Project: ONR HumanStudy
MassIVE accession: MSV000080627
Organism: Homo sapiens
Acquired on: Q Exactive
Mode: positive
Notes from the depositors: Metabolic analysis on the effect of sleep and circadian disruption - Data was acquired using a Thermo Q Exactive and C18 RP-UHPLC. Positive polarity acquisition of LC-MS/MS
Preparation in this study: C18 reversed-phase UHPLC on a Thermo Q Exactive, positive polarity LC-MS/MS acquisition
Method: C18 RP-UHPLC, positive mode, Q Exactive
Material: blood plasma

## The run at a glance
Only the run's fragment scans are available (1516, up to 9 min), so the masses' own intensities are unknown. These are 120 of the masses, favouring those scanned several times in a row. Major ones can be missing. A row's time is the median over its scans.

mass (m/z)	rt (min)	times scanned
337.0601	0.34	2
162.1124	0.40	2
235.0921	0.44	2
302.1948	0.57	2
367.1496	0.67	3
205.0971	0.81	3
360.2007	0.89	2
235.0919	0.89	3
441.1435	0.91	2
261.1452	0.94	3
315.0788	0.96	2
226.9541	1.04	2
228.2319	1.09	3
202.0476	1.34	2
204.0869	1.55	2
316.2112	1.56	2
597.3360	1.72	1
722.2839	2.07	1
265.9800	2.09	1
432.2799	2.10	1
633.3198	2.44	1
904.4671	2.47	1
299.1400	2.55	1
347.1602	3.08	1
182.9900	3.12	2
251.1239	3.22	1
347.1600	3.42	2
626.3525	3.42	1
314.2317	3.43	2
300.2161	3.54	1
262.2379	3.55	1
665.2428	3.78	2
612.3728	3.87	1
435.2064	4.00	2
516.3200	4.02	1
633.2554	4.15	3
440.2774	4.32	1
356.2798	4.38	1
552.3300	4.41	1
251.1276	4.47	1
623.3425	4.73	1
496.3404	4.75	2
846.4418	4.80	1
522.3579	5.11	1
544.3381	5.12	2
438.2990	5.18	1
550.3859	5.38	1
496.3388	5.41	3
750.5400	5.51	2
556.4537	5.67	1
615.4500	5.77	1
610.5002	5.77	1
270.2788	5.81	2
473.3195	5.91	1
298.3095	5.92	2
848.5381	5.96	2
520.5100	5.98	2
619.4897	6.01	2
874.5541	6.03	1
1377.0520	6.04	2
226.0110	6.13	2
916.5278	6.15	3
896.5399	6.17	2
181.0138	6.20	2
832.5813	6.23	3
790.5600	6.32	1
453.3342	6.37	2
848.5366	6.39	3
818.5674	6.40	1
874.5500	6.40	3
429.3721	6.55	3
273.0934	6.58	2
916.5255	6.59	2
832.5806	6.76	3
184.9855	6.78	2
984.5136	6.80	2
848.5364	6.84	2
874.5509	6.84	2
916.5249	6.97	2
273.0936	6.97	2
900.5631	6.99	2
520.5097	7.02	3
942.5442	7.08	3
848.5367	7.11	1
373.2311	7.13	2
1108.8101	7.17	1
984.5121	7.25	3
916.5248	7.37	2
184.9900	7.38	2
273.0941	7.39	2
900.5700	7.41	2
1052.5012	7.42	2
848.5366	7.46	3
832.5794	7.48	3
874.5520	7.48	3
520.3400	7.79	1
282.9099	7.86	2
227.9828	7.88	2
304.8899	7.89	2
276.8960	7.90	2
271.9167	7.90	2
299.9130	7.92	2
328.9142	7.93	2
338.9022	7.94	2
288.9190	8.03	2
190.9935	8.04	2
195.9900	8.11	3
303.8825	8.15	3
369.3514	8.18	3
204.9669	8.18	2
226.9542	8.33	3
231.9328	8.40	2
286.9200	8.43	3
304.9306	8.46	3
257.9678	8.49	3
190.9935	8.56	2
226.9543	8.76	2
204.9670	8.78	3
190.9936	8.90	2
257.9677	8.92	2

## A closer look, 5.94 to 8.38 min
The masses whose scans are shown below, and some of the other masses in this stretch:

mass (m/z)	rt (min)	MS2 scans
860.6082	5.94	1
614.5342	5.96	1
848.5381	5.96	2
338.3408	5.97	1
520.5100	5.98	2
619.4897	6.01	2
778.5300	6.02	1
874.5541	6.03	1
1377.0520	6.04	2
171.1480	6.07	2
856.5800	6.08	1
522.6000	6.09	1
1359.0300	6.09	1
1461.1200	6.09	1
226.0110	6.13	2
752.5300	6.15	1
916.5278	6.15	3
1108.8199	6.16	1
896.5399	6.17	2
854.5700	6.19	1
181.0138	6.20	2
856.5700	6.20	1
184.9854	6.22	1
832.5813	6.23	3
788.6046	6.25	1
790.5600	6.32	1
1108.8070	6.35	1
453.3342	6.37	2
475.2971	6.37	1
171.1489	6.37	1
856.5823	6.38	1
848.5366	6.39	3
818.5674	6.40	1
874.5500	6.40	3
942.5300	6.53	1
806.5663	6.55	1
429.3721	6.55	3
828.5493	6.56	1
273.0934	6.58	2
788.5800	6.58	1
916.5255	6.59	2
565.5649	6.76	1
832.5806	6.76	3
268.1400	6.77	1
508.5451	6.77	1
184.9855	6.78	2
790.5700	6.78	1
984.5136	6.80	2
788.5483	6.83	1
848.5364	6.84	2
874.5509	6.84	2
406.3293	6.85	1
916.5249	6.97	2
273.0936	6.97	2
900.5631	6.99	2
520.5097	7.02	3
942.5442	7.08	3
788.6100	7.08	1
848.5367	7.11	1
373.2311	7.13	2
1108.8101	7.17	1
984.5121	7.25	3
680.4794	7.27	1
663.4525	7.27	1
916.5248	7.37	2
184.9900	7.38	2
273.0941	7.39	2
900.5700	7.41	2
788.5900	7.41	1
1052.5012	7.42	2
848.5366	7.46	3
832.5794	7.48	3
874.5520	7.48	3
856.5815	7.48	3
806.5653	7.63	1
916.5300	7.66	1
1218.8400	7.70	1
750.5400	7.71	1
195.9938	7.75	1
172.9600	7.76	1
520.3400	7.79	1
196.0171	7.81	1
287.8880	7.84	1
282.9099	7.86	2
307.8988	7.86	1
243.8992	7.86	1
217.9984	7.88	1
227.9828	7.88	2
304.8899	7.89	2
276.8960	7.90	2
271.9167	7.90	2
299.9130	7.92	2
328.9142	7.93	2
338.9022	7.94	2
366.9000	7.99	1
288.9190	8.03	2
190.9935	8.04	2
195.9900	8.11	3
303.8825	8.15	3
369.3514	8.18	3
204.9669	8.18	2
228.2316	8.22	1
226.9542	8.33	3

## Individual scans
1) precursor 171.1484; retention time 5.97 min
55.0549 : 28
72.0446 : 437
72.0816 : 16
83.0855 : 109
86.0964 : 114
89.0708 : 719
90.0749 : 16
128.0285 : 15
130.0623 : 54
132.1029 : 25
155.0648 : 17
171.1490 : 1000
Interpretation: C9H19N2O+; most likely C9H18N2O as [M+H]+. No structure assigned.
Assigned peaks: 72.0446 = C3H6NO+ (loss of C6H13N); 83.0855 = C6H11+ (loss of C3H8N2O); 86.0964 = C5H12N+ (loss of C4H7NO); 89.0708 = C3H9N2O+ (loss of C6H10); 171.1490 = precursor
Ranked candidates for C9H18N2O [M+H]+: 3-Cyclohexyl-1,1-dimethylurea, CN(C)C(=O)NC1CCCCC1 0.30; not listed 0.70

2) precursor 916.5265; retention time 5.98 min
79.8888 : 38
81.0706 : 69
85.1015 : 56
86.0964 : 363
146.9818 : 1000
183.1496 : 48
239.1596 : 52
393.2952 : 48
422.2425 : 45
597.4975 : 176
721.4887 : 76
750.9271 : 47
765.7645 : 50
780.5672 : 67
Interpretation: Small ions: 86.0964 C5H12N+, 85.1015 C6H13+, 81.0706 C6H9+. Possible markers: 86.0964 (leucine or isoleucine immonium). Formula: undetermined. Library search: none.

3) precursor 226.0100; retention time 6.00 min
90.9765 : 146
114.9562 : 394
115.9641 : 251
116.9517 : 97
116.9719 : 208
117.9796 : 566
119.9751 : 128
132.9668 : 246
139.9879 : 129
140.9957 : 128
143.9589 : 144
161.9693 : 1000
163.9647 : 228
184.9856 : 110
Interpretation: Reads as inorganic or metal-containing ion.

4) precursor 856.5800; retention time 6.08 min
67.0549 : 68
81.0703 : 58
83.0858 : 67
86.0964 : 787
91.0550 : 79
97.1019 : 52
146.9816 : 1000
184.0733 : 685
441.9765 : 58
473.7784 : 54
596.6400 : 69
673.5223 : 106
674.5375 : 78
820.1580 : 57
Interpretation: A weak lead: PC 40:6, C48H84NO8P, [M+Na]+.
Assigned peaks: 67.0549 = C5H7+; 81.0703 = C6H9+; 83.0858 = C6H11+; 86.0964 = C5H12N+; 91.0550 = C7H7+; 97.1019 = C7H13+; 146.9816 = C2H5NaO4P+; 673.5223 = C45H69O4+

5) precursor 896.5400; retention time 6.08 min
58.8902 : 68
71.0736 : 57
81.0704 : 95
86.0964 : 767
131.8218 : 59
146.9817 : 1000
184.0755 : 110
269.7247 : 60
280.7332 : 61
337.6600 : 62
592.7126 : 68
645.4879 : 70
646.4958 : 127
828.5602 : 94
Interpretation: Small ions: 86.0964 C5H12N+, 81.0704 C6H9+. Formula: undetermined. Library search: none.

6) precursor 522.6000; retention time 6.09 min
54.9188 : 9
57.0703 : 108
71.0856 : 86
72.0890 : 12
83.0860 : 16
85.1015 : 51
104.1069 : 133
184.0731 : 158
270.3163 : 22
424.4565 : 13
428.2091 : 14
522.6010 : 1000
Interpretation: Small ions: 104.1069 C5H14NO+, 85.1015 C6H13+, 83.0860 C6H11+, 71.0856 C5H11+, 57.0703 C4H9+. Possible markers: 104.1069 (choline). Formula: undetermined. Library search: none.

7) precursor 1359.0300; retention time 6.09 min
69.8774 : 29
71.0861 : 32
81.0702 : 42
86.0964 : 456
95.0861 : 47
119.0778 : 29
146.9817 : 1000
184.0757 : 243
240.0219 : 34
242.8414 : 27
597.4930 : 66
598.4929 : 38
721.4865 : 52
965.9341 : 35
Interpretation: Ion formula probably C76H144NO18+. This ion alone may not settle the call. Much of the strong signal is not assigned to this ion.

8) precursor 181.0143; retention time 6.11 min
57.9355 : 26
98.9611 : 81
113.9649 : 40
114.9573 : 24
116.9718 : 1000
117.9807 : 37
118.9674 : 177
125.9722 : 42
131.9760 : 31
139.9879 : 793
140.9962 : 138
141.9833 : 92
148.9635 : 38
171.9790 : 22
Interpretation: Reads as inorganic or metal-containing ion.

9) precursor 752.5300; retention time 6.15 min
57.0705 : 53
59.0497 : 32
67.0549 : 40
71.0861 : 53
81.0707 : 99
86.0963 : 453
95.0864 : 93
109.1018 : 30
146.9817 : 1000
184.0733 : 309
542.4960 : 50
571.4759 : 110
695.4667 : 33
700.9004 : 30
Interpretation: Small ions: 95.0864 C7H11+, 86.0963 C5H12N+, 81.0707 C6H9+, 71.0861 C5H11+, 57.0705 C4H9+. Formula: undetermined. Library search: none.

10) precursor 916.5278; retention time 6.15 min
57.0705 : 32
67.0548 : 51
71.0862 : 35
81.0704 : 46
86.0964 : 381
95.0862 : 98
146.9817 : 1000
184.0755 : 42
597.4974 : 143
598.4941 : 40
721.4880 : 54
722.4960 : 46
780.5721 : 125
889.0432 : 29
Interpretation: Small ions: 95.0862 C7H11+, 86.0964 C5H12N+, 67.0548 C5H7+. Formula: undetermined. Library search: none.

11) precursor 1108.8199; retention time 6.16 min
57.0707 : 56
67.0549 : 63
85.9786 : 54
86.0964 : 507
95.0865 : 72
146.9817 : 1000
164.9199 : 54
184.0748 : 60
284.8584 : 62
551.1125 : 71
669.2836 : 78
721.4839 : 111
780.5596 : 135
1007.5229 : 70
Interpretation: Small ions: 95.0865 C7H11+, 86.0964 C5H12N+, 67.0549 C5H7+, 57.0707 C4H9+. Formula: undetermined. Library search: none.

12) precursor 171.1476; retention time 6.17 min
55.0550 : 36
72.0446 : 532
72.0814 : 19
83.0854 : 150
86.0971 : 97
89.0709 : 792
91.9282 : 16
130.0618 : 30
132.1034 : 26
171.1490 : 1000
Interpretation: C9H19N2O+; most likely C9H18N2O as [M+H]+. No structure assigned.
Assigned peaks: 55.0550 = C4H7+; 72.0446 = C3H6NO+ (loss of C6H13N); 83.0854 = C6H11+ (loss of C3H8N2O); 86.0971 = C5H12N+ (loss of C4H7NO); 89.0709 = C3H9N2O+ (loss of C6H10); 171.1490 = precursor
Ranked candidates for C9H18N2O [M+H]+: 3-Cyclohexyl-1,1-dimethylurea, CN(C)C(=O)NC1CCCCC1 0.28; not listed 0.72

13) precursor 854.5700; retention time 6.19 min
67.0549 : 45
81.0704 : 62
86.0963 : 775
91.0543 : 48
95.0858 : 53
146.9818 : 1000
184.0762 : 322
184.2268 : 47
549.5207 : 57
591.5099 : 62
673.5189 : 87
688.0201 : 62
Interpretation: A weak lead: PC 40:7, C48H82NO8P, [M+Na]+.
Assigned peaks: 67.0549 = C5H7+; 81.0704 = C6H9+; 86.0963 = C5H12N+; 91.0543 = C7H7+; 95.0858 = C7H11+; 146.9818 = C2H5NaO4P+; 184.0762 = C12H10NO+

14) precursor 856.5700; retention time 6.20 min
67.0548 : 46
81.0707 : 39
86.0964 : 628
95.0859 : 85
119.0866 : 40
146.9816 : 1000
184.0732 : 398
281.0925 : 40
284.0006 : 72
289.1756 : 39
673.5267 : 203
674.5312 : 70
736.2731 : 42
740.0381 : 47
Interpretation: Small ions: 95.0859 C7H11+, 86.0964 C5H12N+. Formula: undetermined. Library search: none.

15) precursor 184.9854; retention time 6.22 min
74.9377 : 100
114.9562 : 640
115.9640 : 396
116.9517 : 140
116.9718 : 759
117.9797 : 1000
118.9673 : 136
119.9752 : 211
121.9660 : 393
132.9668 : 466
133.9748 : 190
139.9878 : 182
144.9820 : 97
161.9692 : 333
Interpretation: Reads as inorganic or metal-containing ion.

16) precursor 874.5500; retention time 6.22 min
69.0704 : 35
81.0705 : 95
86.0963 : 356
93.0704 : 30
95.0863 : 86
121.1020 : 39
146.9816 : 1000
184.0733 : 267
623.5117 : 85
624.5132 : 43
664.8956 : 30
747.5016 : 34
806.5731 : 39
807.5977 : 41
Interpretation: Small ions: 95.0863 C7H11+, 86.0963 C5H12N+, 81.0705 C6H9+. Formula: undetermined. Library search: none.

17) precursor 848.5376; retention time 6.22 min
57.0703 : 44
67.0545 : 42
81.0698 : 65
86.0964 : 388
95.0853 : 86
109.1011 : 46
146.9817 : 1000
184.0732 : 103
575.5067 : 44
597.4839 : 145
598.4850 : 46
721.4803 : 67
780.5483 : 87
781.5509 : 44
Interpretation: Ion formula probably C45H80NNaO10P+. A better scan would help confirm this.
Assigned peaks: 57.0703 = C4H9+; 67.0545 = C5H7+; 81.0698 = C6H9+; 86.0964 = C5H12N+; 95.0853 = C7H11+; 109.1011 = C8H13+; 146.9817 = C2H5NaO4P+
Ranked candidates for C45H80NO10P [M+Na]+: CCCCCCCCCCCCCCCCC(=O)OC(COC(=O)CCCC=CCC1C=CC(=O)C1C=CC(O)CCCCC)COP(=O)([O-])OCC[N+](C)(C)C 0.08; CCCCCCCCCCCCCCCCC(=O)OCC(COP(=O)([O-])OCC[N+](C)(C)C)OC(=O)CCCC=CCC1C=CC(=O)C1C=CC(O)CCCCC 0.05; not listed 0.87

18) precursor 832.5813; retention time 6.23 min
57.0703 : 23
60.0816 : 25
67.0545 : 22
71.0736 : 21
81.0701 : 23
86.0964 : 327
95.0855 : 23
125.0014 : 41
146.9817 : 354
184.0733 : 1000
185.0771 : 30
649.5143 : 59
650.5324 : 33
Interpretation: Ion formula probably C46H84NNaO8P+. Class: Glycerophospholipids.
Assigned peaks: 86.0964 = C5H12N+; 146.9817 = C2H5NaO4P+

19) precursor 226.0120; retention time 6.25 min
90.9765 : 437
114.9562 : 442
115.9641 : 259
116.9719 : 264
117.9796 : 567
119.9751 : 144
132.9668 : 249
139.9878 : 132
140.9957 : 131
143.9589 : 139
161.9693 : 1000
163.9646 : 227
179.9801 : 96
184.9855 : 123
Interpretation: Reads as inorganic or metal-containing ion.

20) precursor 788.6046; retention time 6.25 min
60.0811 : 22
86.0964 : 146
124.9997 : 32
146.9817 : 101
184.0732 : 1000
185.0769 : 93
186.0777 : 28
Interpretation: Ion formula probably C44H85NO8P+. The selected precursor is its M+2 isotope peak.

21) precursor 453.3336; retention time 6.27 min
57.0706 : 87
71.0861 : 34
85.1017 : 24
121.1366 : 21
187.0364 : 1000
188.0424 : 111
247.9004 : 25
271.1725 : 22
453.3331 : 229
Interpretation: C28H46NaO3+; most likely C28H46O3 as [M+Na]+. No structure assigned. This ion alone may not settle the call.
Assigned peaks: 57.0706 = C4H9+; 187.0364 = C9H8NaO3+; 453.3331 = precursor

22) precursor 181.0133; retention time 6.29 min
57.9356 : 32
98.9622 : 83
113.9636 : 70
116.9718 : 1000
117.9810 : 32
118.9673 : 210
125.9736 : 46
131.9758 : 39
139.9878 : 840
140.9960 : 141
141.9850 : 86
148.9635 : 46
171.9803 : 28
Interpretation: Reads as inorganic or metal-containing ion.

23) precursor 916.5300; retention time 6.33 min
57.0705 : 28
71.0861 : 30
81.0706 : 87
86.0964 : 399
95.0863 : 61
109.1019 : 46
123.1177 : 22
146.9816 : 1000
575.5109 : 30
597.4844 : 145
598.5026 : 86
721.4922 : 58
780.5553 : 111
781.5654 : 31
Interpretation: Small ions: 95.0863 C7H11+, 86.0964 C5H12N+, 81.0706 C6H9+. Possible markers: 86.0964 (leucine or isoleucine immonium). Formula: undetermined. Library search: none.

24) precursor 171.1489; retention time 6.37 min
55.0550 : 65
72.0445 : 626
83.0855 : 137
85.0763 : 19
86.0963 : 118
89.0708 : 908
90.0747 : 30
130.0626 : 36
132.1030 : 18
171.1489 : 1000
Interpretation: C9H19N2O+; most likely C9H18N2O as [M+H]+. No structure assigned.
Assigned peaks: 55.0550 = C4H7+; 72.0445 = C3H6NO+ (loss of C6H13N); 83.0855 = C6H11+ (loss of C3H8N2O); 86.0963 = C5H12N+ (loss of C4H7NO); 89.0708 = C3H9N2O+ (loss of C6H10); 171.1489 = precursor
Ranked candidates for C9H18N2O [M+H]+: 3-Cyclohexyl-1,1-dimethylurea, CN(C)C(=O)NC1CCCCC1 0.28; not listed 0.72

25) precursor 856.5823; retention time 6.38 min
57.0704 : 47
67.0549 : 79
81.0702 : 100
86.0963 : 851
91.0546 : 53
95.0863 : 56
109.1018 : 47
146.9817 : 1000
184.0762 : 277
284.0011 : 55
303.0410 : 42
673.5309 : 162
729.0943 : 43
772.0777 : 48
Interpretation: Ion formula probably C48H84NNaO8P+. Class: Glycerophospholipids.
Assigned peaks: 57.0704 = C4H9+; 67.0549 = C5H7+; 81.0702 = C6H9+; 86.0963 = C5H12N+; 91.0546 = C7H7+; 95.0863 = C7H11+; 109.1018 = C8H13+; 146.9817 = C2H5NaO4P+; 184.0762 = C12H10NO+

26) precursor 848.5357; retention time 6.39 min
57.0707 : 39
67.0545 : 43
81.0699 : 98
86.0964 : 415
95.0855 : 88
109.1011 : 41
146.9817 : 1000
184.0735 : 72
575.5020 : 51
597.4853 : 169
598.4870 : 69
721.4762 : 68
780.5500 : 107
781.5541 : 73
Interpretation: Ion formula probably C45H80NNaO10P+. This ion alone may not settle the call.
Assigned peaks: 67.0545 = C5H7+; 81.0699 = C6H9+; 86.0964 = C5H12N+; 95.0855 = C7H11+; 109.1011 = C8H13+; 146.9817 = C2H5NaO4P+

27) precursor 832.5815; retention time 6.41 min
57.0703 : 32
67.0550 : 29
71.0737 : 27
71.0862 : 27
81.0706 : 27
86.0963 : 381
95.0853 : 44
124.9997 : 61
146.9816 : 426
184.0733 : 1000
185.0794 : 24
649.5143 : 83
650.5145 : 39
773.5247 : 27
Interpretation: Ion formula probably C46H84NNaO8P+. Class: Glycerophospholipids.
Assigned peaks: 86.0963 = C5H12N+; 95.0853 = C7H11+; 146.9816 = C2H5NaO4P+

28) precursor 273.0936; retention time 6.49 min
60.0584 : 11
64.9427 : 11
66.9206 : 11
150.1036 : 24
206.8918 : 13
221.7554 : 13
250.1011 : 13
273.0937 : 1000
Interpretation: Ion formula probably C10H18NaO7+. This ion alone may not settle the call.

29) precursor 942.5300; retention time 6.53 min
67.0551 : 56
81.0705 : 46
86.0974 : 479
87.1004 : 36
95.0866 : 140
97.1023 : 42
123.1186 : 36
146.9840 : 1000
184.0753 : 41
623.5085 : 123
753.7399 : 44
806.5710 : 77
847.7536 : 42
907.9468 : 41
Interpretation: Small ions: 95.0866 C7H11+, 86.0974 C5H12N+, 67.0551 C5H7+. Formula: undetermined. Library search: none.

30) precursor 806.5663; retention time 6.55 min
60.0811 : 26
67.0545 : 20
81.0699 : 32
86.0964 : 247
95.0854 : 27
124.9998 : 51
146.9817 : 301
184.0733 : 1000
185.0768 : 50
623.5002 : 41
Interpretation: Ion formula probably C44H82NNaO8P+. Class: Glycerophospholipids.
Assigned peaks: 86.0964 = C5H12N+; 146.9817 = C2H5NaO4P+

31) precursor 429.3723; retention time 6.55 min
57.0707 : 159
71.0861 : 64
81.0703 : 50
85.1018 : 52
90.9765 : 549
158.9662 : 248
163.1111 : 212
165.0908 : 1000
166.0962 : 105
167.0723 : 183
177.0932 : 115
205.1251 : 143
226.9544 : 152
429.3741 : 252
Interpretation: C29H49O2+; most likely C29H48O2 as [M+H]+. No structure assigned.

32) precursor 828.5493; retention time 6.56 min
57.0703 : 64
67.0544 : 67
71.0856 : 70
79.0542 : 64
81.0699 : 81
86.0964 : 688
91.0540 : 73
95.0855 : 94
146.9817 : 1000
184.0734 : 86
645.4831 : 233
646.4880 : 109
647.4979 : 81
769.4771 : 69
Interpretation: C46H80NNaO8P+; most likely C46H80NO8P as [M+Na]+. No structure assigned. Class: Glycerophospholipids.
Assigned peaks: 57.0703 = C4H9+; 67.0544 = C5H7+; 71.0856 = C5H11+; 79.0542 = C6H7+; 81.0699 = C6H9+; 86.0964 = C5H12N+; 91.0540 = C7H7+; 95.0855 = C7H11+; 146.9817 = C2H5NaO4P+; 769.4771 = C43H71NaO8P+ (loss of C3H9N)

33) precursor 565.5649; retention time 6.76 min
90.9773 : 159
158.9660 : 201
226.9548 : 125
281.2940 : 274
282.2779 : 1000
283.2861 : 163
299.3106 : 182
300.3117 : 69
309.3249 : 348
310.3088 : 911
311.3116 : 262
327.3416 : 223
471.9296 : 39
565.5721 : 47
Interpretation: [M+H]+ of C36H72N2O2; probably N-[2-(hexadecanoylamino)ethyl]octadecanamide, CCCCCCCCCCCCCCCCCC(=O)NCCNC(=O)CCCCCCCCCCCCCCC or a near isomer. Class: Fatty Acyls.
Assigned peaks: 281.2940 = C18H37N2+; 282.2779 = C18H36NO+; 309.3249 = C20H41N2+; 310.3088 = C20H40NO+; 565.5721 = precursor

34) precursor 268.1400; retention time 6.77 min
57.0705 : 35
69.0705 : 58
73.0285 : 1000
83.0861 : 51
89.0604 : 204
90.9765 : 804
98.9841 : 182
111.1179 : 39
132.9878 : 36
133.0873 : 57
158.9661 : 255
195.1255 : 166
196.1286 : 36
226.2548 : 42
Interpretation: Small ions: 89.0604 C4H9O2+, 73.0285 C3H5O2+, 69.0705 C5H9+. Possible markers: 89.0604 (polyethylene glycol unit). Formula: undetermined. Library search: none.

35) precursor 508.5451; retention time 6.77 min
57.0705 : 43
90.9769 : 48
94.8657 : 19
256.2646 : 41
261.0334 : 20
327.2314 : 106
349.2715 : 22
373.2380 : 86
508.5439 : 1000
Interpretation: C34H70NO+; most likely C34H69NO as [M+H]+. No structure assigned.

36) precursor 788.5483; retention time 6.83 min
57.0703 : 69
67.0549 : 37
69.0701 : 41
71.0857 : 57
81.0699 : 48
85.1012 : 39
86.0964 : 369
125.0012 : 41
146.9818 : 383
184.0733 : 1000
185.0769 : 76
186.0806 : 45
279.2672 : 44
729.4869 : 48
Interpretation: Ion formula probably C44H80NNaO7P+. Class: Glycerophospholipids.
Assigned peaks: 57.0703 = C4H9+; 69.0701 = C5H9+; 71.0857 = C5H11+; 81.0699 = C6H9+; 86.0964 = C5H12N+; 146.9818 = C2H5NaO4P+; 729.4869 = C41H71NaO7P+ (loss of C3H9N)

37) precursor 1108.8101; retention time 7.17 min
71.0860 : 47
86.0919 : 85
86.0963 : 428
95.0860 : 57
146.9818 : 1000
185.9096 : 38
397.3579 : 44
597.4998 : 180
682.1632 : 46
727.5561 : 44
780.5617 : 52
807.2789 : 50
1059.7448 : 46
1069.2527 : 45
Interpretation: Small ions: 95.0860 C7H11+, 86.0963 C5H12N+. Possible markers: 86.0963 (leucine or isoleucine immonium). Formula: undetermined. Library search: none.

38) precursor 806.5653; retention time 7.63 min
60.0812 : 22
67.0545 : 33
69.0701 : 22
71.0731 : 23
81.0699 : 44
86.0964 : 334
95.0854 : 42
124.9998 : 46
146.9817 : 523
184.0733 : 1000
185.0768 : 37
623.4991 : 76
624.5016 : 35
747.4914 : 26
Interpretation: Ion formula probably C44H82NNaO8P+. Class: Glycerophospholipids.
Assigned peaks: 81.0699 = C6H9+; 86.0964 = C5H12N+; 95.0854 = C7H11+; 146.9817 = C2H5NaO4P+

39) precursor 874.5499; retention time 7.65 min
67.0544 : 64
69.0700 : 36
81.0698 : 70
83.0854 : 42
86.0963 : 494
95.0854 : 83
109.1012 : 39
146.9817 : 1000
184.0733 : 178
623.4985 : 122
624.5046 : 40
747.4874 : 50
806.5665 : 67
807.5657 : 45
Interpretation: Small ions: 95.0854 C7H11+, 86.0963 C5H12N+, 81.0698 C6H9+, 67.0544 C5H7+. Formula: undetermined. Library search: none.

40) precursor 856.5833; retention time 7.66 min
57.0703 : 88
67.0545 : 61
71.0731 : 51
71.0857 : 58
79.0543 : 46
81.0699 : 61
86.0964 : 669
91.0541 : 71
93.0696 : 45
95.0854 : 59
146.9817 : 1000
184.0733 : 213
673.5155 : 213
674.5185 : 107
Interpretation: Probably PC 40:6, C48H84NO8P, as [M+Na]+.
Assigned peaks: 57.0703 = C4H9+; 67.0545 = C5H7+; 71.0857 = C5H11+; 79.0543 = C6H7+; 81.0699 = C6H9+; 86.0964 = C5H12N+; 91.0541 = C7H7+; 93.0696 = C7H9+; 95.0854 = C7H11+; 146.9817 = C2H5NaO4P+

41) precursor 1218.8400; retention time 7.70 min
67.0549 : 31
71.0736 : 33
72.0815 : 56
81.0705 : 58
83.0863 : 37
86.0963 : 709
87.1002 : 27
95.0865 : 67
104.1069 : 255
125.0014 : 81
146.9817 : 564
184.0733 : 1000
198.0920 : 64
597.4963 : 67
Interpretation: Small ions: 104.1069 C5H14NO+, 95.0865 C7H11+, 86.0963 C5H12N+, 81.0705 C6H9+, 72.0815 C4H10N+. Possible markers: 104.1069 (choline). Formula: undetermined. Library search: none.

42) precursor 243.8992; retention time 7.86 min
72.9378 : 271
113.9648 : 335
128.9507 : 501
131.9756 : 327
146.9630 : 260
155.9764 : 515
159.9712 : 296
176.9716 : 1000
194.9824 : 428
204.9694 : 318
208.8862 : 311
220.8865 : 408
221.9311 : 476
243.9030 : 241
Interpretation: Reads as inorganic or metal-containing ion.

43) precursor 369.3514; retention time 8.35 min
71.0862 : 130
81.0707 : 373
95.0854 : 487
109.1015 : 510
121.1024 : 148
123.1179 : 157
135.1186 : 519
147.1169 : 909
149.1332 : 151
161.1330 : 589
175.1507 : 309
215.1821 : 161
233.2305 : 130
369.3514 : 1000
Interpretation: Tentatively 5-beta-cholestan-3-beta,6-beta-diol, CC(C)CCCC(C)C1CCC2C3CC(O)C4CC(O)CCC4(C)C3CCC12C or a related isomer (C27H48O2, [M+H-2H2O]+). Class: Steroids and steroid derivatives.
Assigned peaks: 71.0862 = C5H11+; 81.0707 = C6H9+; 95.0854 = C7H11+; 109.1015 = C8H13+; 121.1024 = C9H13+; 123.1179 = C9H15+; 147.1169 = C11H15+; 149.1332 = C11H17+; 161.1330 = C12H17+; 369.3514 = precursor

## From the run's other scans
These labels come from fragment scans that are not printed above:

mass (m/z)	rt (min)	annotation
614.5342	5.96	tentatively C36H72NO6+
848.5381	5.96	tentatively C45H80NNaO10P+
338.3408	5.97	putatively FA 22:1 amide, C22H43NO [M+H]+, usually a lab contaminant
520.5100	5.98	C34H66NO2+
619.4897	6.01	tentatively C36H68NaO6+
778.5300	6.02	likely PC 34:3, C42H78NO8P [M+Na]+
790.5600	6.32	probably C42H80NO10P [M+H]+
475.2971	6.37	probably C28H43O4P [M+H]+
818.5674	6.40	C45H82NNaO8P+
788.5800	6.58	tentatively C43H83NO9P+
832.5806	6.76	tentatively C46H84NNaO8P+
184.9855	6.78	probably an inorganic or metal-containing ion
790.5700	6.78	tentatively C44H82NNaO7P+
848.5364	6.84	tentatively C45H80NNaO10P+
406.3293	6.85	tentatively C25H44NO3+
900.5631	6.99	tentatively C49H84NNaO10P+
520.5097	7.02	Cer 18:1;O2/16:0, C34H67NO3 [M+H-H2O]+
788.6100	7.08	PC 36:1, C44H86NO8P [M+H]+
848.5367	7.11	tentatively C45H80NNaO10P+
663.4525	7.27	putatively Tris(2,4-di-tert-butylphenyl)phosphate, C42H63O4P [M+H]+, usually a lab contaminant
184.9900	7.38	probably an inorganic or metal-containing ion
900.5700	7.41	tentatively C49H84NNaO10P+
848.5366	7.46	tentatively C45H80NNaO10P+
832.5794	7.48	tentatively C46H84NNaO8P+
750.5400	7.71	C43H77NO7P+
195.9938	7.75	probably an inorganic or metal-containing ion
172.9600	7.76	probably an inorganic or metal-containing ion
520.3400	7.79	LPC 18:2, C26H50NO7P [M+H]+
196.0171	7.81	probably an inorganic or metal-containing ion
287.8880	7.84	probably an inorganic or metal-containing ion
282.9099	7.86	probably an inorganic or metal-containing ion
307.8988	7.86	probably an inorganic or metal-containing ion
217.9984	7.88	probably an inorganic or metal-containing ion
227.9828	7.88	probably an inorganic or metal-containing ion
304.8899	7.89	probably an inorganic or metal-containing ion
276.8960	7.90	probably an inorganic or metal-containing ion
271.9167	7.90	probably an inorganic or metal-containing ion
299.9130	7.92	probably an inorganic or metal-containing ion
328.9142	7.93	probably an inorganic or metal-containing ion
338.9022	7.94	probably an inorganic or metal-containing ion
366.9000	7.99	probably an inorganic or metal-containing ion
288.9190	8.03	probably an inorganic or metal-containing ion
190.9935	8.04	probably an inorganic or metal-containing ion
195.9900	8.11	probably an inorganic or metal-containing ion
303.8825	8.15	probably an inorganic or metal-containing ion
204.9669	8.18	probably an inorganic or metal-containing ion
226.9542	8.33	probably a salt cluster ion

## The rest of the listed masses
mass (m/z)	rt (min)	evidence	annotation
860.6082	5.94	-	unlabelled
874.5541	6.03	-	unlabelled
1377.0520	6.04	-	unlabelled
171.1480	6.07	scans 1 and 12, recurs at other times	probably C9H18N2O [M+H]+ (perhaps background, or a peak's tail)
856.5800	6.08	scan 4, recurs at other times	tentatively PC 40:6, C48H84NO8P [M+Na]+ (perhaps background, or a peak's tail)
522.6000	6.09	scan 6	unlabelled
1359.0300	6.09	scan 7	tentatively C76H144NO18+ (the spectrum may be mixed)
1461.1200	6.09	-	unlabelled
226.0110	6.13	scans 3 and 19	probably an inorganic or metal-containing ion
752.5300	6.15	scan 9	unlabelled
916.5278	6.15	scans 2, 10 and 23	unlabelled
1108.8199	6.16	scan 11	unlabelled
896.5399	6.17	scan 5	unlabelled
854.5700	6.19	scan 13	tentatively PC 40:7, C48H82NO8P [M+Na]+
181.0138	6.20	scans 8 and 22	probably an inorganic or metal-containing ion
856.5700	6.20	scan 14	unlabelled
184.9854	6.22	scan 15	probably an inorganic or metal-containing ion
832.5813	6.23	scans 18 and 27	tentatively C46H84NNaO8P+
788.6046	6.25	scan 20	perhaps an isotope peak of C44H85NO8P+
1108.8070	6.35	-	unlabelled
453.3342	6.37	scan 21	probably C28H46O3 [M+Na]+
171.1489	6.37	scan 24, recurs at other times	probably C9H18N2O [M+H]+ (perhaps background, or a peak's tail)
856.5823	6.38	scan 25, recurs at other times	tentatively C48H84NNaO8P+ (perhaps background, or a peak's tail)
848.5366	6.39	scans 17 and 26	tentatively C45H80NNaO10P+
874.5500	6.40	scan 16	unlabelled
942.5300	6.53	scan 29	unlabelled
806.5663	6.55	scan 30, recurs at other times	tentatively C44H82NNaO8P+ (perhaps background, or a peak's tail)
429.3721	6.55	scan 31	probably C29H48O2 [M+H]+
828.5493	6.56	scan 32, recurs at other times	probably C46H80NO8P [M+Na]+ (perhaps background, or a peak's tail)
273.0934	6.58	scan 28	tentatively C10H18NaO7+
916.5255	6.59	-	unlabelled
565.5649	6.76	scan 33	likely N-[2-(hexadecanoylamino)ethyl]octadecanamide or an isomer, C36H72N2O2 [M+H]+, usually a lab contaminant
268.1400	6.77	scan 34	unlabelled
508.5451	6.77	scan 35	probably C34H69NO [M+H]+
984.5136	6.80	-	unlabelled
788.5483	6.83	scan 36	tentatively C44H80NNaO7P+
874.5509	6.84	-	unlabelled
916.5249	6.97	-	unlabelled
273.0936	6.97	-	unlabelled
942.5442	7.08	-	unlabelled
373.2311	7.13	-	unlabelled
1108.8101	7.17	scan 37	unlabelled
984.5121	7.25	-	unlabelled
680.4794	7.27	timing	probably [M+NH4]+ of the molecule that gives 663.4525 (putatively Tris(2,4-di-tert-butylphenyl)phosphate), usually a lab contaminant
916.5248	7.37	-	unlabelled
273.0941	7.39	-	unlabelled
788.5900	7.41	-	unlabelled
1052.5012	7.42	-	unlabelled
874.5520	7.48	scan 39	unlabelled
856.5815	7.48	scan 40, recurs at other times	likely PC 40:6, C48H84NO8P [M+Na]+ (perhaps background, or a peak's tail)
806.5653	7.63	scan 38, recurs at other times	tentatively C44H82NNaO8P+ (perhaps background, or a peak's tail)
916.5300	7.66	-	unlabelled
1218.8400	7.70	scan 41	unlabelled
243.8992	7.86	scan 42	probably an inorganic or metal-containing ion
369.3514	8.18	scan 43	tentatively 5-beta-cholestan-3-beta,6-beta-diol or an isomer, C27H48O2 [M+H-2H2O]+
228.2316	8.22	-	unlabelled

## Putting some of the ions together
- At 7.27 min, 2 masses probably come from one molecule, putatively Tris(2,4-di-tert-butylphenyl)phosphate (C42H63O4P), usually a lab contaminant: 663.4525 [M+H]+ and 680.4794 [M+NH4]+.